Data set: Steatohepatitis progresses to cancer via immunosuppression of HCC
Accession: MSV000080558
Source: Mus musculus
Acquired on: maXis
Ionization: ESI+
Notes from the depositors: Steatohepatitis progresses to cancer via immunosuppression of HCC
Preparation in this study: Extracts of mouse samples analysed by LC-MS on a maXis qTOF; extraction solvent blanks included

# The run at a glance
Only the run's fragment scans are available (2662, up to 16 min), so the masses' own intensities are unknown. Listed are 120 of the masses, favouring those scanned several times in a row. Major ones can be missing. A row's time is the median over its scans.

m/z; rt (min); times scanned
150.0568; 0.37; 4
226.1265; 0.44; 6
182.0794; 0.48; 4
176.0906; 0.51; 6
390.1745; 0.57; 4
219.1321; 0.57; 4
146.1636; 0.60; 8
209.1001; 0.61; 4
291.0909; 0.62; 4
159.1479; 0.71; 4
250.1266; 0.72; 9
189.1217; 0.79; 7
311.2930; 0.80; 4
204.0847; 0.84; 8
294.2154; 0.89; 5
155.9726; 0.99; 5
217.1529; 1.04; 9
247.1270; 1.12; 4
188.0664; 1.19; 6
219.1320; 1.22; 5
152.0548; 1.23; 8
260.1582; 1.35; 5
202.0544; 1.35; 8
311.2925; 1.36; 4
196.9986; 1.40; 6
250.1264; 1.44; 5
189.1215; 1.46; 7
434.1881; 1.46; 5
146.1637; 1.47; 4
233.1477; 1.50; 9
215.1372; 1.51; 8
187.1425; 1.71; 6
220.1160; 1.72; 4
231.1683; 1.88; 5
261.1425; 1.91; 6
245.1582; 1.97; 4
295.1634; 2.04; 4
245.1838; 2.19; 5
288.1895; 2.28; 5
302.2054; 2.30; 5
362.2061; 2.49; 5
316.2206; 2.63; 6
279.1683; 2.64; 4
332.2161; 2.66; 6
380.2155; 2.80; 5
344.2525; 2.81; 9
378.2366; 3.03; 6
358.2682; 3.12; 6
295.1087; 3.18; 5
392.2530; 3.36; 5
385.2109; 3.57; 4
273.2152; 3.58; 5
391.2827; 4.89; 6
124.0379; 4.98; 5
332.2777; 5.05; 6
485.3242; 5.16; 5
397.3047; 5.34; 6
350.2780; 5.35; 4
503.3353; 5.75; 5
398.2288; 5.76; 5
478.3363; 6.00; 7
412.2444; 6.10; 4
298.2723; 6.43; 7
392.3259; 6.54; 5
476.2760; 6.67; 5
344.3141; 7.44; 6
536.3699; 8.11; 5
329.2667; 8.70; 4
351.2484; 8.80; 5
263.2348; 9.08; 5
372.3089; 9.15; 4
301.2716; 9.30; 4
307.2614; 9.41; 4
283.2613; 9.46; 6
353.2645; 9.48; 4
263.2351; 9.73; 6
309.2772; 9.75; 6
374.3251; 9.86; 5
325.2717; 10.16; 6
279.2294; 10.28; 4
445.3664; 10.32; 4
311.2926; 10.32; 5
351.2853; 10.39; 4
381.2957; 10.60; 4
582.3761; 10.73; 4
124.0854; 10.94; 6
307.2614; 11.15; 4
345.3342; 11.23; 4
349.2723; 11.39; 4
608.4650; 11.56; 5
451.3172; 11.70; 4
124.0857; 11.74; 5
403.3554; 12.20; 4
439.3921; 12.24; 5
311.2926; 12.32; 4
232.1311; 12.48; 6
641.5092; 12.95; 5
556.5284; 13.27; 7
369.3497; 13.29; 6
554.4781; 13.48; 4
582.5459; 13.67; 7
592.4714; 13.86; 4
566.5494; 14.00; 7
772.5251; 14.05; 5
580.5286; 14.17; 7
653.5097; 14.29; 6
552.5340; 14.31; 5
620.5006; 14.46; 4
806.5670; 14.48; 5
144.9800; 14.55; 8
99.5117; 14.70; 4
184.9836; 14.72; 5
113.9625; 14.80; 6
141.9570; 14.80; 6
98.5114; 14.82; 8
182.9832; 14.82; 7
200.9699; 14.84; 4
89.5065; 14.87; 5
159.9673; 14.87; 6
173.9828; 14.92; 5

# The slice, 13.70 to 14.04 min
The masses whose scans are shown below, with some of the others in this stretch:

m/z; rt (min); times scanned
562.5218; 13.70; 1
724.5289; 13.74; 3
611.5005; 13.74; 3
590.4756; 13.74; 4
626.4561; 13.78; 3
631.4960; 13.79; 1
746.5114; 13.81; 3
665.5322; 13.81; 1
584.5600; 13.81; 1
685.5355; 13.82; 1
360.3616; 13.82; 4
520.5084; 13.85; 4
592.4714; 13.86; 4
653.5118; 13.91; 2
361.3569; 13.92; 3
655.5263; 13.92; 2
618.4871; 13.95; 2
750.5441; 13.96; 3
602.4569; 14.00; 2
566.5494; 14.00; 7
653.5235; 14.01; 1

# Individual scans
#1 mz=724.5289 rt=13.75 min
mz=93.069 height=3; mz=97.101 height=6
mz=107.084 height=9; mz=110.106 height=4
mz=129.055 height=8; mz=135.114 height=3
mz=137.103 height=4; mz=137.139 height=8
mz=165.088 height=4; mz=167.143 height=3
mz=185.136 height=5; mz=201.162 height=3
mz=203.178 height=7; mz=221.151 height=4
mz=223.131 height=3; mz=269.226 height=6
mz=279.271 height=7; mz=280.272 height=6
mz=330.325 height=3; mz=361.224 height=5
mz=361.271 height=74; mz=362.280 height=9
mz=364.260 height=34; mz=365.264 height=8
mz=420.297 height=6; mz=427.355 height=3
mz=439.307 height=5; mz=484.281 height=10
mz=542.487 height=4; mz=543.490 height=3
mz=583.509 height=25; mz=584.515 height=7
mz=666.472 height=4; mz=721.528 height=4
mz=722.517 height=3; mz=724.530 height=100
Probably PE O-36:5, C41H74NO7P, as [M+H]+.
Fragment ions: 724.530: C41H75NO7P+ (precursor); 583.509: C39H67O3+ (loss of C2H8NO4P); 542.487: C36H64NO2+ (loss of C5H11O5P); 484.281: C25H43NO6P+; 427.355: C29H47O2+; 361.271: C23H37O3+; 269.226: C20H29+; 223.131: C13H19O3+; 221.151: C14H21O2+; 203.178: C15H23+; 201.162: C15H21+; 167.143: C11H19O+; 165.088: C10H13O2+; 135.114: C10H15+; 129.055: C6H9O3+; 107.084: C8H11+; 97.101: C7H13+; 93.069: C7H9+

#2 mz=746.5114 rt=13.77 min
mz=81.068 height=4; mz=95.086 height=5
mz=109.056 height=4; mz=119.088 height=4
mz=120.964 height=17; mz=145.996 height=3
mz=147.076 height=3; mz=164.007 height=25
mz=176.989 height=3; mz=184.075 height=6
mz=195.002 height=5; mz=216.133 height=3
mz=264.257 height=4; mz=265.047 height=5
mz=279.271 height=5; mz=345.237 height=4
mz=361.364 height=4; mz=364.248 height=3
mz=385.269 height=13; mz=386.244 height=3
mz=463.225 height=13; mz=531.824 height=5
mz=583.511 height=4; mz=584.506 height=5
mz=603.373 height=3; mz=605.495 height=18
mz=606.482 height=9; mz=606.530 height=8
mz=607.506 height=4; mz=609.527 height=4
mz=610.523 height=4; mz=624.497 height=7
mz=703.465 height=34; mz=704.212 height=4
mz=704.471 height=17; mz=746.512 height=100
Appears at about the same time as scan 1, and together they fit one molecule, C41H74NO7P, as [M+H]+ there and [M+Na]+ here. That would make the ion C41H74NNaO7P+.
Fragment ions: 746.512: C41H74NNaO7P+ (precursor); 703.465: C39H69NaO7P+ (loss of C2H5N); 603.373: C33H57NaO6P+ (loss of C8H17NO); 364.248: C21H34NO4+; 216.133: C12H19NNaO+; 184.075: C12H10NO+; 164.007: C2H8NNaO4P+; 147.076: C8H12NaO+; 145.996: C2H6NNaO3P+; 95.086: C7H11+

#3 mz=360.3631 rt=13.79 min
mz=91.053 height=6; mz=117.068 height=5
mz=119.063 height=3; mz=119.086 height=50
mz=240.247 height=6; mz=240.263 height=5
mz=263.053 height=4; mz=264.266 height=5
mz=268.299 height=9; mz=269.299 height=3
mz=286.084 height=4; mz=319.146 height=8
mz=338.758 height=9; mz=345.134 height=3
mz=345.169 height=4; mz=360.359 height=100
[M]+ of C25H46N; a weak lead is Cetalkonium, CCCCCCCCCCCCCCCC[N+](C)(C)Cc1ccccc1 or something close to it. This scan alone may not settle the call.
Fragment ions: 360.359: C25H46N+ (precursor); 268.299: C18H38N+ (loss of C7H8); 264.266: C18H34N+ (loss of C7H12); 119.086: C9H11+; 117.068: C9H9+; 91.053: C7H7+

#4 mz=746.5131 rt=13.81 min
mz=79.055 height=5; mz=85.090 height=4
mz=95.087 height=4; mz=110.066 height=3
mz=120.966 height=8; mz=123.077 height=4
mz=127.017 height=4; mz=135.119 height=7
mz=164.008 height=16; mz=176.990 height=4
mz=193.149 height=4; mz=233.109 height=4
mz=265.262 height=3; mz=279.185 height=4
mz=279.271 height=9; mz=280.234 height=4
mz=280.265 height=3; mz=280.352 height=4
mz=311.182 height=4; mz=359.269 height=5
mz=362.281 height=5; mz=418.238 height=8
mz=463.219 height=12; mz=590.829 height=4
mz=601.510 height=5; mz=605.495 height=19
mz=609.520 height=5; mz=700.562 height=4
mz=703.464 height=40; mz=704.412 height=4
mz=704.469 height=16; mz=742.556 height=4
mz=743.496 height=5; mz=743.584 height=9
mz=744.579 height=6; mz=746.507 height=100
Comes out with scan 1, and together they fit one molecule, C41H74NO7P, as [M+H]+ there and [M+Na]+ here. A weak lead: PE O-36:5, C41H74NO7P, [M+Na]+. This scan alone may not settle the call.
Fragment ions: 746.507: C41H74NNaO7P+ (precursor); 703.464: C39H69NaO7P+ (loss of C2H5N); 609.520: C39H70NaO3+ (loss of C2H4NO4P); 463.219: C23H37NaO6P+; 176.990: C3H7NaO5P+; 123.077: C6H12NaO+; 120.966: C2H2O4P+; 79.055: C6H7+

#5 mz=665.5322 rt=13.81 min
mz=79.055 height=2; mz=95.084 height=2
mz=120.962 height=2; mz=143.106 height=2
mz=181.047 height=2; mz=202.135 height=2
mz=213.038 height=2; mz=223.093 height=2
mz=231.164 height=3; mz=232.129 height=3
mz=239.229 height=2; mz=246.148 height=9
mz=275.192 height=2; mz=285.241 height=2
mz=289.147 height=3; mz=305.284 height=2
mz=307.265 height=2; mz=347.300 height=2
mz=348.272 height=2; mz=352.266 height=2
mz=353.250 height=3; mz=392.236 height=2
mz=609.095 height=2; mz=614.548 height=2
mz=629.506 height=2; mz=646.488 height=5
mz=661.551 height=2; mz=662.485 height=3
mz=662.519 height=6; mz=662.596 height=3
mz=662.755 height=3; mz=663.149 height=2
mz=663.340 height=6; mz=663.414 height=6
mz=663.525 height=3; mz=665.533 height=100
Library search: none. No formula scored well. Neutral losses: 2 H2O to 629.506. Fragments with one fitting formula: 79.055 C6H7+.

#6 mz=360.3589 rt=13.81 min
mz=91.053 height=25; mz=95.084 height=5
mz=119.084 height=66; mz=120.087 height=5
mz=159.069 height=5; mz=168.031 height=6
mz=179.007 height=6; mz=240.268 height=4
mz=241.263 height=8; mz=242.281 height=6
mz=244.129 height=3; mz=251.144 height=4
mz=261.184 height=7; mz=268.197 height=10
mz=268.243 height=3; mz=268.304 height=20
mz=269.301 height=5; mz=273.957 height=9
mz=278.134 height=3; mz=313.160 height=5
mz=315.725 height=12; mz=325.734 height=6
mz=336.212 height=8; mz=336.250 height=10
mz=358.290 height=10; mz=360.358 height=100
Tentative composition C25H46N+.
Fragment ions: 360.358: C25H46N+ (precursor); 242.281: C16H36N+ (loss of C9H10); 240.268: C16H34N+ (loss of C9H12); 119.084: C9H11+; 95.084: C7H11+; 91.053: C7H7+

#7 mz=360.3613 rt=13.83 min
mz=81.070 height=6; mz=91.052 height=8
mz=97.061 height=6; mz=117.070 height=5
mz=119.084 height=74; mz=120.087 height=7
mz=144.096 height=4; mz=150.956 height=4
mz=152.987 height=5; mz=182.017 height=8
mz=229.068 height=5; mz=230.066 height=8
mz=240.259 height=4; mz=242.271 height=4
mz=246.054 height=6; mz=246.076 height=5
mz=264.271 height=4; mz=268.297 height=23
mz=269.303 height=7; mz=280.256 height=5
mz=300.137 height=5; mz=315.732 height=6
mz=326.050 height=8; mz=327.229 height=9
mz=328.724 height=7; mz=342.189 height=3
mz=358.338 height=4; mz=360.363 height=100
Tentative composition C25H46N+.
Fragment ions: 360.363: C25H46N+ (precursor); 268.297: C18H38N+ (loss of C7H8); 119.084: C9H11+; 117.070: C9H9+; 91.052: C7H7+; 81.070: C6H9+

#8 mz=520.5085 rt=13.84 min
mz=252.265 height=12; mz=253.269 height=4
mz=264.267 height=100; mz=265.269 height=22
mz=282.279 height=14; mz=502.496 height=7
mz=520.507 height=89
The ion is C34H66NO2+. Likely class: Sphingolipids.
Fragment ions: 520.507: C34H66NO2+ (precursor); 502.496: C34H64NO+ (loss of H2O); 282.279: C18H36NO+; 264.267: C18H34N+; 252.265: C17H34N+

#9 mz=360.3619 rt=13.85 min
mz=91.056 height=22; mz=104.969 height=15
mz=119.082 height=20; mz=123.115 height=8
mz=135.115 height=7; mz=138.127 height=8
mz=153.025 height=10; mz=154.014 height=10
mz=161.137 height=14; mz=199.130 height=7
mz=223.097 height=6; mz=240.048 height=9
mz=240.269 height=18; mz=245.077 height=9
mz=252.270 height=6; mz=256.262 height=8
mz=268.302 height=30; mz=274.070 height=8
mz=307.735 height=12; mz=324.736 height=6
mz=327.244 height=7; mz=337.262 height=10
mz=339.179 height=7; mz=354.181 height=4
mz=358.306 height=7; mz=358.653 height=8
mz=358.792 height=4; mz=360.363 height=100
Tentative composition C25H46N+.

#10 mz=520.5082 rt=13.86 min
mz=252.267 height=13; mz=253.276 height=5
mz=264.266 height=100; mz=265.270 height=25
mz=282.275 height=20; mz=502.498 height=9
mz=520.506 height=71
The ion is C34H66NO2+. Likely class: Sphingolipids.
Fragment ions: 520.506: C34H66NO2+ (precursor); 502.498: C34H64NO+ (loss of H2O); 282.275: C18H36NO+; 264.266: C18H34N+; 252.267: C17H34N+

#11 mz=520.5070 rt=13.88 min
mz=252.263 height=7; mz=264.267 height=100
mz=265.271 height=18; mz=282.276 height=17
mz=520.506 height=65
The ion is C34H66NO2+. Likely class: Sphingolipids.
Fragment ions: 520.506: C34H66NO2+ (precursor); 282.276: C18H36NO+; 264.267: C18H34N+

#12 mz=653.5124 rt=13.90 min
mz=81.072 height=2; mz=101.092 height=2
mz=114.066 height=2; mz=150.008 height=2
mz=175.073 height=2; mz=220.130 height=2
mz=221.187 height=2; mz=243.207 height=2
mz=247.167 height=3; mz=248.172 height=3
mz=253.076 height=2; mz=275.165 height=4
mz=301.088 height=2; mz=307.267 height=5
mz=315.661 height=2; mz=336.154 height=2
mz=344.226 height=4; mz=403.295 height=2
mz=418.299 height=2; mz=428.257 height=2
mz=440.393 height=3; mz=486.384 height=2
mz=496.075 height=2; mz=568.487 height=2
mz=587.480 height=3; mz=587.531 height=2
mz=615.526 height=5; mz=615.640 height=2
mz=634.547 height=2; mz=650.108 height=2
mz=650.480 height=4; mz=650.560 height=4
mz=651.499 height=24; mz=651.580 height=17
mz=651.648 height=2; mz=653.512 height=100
Tentative composition C40H70NaO5+. Another ion of the same compound would help confirm this.

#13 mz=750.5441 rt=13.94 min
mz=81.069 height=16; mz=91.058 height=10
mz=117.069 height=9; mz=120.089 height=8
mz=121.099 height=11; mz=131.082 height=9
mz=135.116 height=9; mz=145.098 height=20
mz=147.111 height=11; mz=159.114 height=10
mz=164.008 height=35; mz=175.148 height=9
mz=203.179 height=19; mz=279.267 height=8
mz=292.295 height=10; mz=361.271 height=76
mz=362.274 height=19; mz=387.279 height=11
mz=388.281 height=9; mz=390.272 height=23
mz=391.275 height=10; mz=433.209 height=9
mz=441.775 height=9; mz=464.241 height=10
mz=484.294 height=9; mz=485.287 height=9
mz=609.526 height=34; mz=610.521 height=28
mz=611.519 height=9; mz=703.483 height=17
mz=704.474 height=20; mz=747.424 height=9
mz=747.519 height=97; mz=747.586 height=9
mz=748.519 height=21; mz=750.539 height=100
Tentative composition C43H77NO7P+. Likely class: Glycerophospholipids.
Fragment ions: 750.539: C43H77NO7P+ (precursor); 610.521: C37H73NO3P+ (loss of C6H4O4); 388.281: C24H38NO3+; 361.271: C23H37O3+; 292.295: C20H38N+; 279.267: C19H35O+; 203.179: C15H23+; 175.148: C13H19+; 164.008: C4H7NO4P+; 145.098: C11H13+; 135.116: C10H15+; 121.099: C9H13+; 117.069: C9H9+; 81.069: C6H9+

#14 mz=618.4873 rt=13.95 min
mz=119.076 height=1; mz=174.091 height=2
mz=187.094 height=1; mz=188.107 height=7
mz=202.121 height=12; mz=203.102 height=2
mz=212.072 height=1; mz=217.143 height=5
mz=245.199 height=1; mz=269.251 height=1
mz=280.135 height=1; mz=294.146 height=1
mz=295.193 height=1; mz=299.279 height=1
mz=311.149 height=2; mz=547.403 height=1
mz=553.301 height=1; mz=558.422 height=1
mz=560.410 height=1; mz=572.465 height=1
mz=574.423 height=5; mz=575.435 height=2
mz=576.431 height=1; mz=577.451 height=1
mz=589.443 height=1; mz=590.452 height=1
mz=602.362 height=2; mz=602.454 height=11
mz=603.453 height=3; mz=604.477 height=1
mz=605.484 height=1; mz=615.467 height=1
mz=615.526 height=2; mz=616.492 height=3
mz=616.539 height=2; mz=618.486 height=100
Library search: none. Ranked ion formulas (unconfirmed): C41H64NO3+, score 0.19.

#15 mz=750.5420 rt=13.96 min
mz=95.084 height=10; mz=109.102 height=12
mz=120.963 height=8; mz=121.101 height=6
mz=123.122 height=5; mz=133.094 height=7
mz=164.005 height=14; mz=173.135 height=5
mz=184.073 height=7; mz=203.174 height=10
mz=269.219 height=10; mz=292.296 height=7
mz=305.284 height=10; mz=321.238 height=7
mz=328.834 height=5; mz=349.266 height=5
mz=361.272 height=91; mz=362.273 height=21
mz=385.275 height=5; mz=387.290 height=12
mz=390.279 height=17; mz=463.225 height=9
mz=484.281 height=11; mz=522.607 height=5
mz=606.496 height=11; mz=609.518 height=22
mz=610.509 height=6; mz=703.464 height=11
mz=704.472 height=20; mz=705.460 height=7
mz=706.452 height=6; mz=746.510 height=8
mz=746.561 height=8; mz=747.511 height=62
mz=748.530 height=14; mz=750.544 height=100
The ion is C43H77NO7P+. Likely class: Glycerophospholipids.
Fragment ions: 750.544: C43H77NO7P+ (precursor); 609.518: C41H69O3+ (loss of C2H8NO4P); 606.496: C37H69NO3P+ (loss of C6H8O4); 484.281: C25H43NO6P+; 361.272: C23H37O3+; 321.238: C20H33O3+; 305.284: C21H37O+; 292.296: C20H38N+; 121.101: C9H13+; 109.102: C8H13+; 95.084: C7H11+

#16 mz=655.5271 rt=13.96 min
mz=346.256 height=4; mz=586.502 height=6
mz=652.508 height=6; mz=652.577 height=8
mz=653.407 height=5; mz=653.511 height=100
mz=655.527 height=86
Tentative composition C42H71O5+. This scan alone may not settle the call.

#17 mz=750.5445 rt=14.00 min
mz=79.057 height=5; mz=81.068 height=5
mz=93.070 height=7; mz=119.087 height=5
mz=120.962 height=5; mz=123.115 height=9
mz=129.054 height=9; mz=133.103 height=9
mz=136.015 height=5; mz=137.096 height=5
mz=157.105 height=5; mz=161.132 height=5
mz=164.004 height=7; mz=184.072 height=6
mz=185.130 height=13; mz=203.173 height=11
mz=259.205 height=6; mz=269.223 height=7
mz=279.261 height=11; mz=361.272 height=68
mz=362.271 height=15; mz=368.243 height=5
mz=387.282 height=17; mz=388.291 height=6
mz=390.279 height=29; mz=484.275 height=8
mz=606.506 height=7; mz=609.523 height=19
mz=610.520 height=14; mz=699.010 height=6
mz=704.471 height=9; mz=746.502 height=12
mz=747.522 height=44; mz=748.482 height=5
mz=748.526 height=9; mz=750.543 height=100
Tentative composition C43H77NO7P+. Likely class: Glycerophospholipids.
Fragment ions: 750.543: C43H77NO7P+ (precursor); 609.523: C41H69O3+ (loss of C2H8NO4P); 484.275: C25H43NO6P+; 388.291: C21H43NO3P+; 387.282: C25H39O3+; 361.272: C23H37O3+; 269.223: C20H29+; 259.205: C18H27O+; 185.130: C14H17+; 184.072: C5H15NO4P+; 161.132: C12H17+; 137.096: C9H13O+; 136.015: C3H7NO3P+; 129.054: C6H9O3+; 123.115: C9H15+; 93.070: C7H9+; 81.068: C6H9+

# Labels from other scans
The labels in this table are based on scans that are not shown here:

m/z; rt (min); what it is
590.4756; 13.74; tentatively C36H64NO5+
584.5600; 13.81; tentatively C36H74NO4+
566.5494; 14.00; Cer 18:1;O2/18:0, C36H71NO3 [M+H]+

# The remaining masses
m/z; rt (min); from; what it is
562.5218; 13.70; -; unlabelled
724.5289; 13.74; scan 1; likely PE O-36:5, C41H74NO7P [M+H]+
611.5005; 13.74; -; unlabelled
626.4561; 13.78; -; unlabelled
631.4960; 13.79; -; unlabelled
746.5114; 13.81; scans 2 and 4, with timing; probably [M+Na]+ of the molecule that gives 724.5289 (likely PE O-36:5)
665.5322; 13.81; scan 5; unlabelled
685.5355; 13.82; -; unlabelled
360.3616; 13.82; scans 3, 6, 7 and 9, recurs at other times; tentatively Cetalkonium or an isomer, C25H46N [M]+, usually a lab contaminant (perhaps background, or a peak's tail)
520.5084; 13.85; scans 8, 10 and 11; C34H66NO2+
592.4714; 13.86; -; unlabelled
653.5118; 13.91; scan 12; tentatively C40H70NaO5+
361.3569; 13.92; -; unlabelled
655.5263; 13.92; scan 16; tentatively C42H71O5+
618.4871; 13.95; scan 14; unlabelled
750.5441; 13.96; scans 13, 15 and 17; tentatively C43H77NO7P+
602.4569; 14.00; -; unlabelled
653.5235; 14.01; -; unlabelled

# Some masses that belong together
- At 13.74 min, 2 masses probably come from one molecule, likely PE O-36:5 (C41H74NO7P): 724.5289 [M+H]+ and 746.5114 [M+Na]+.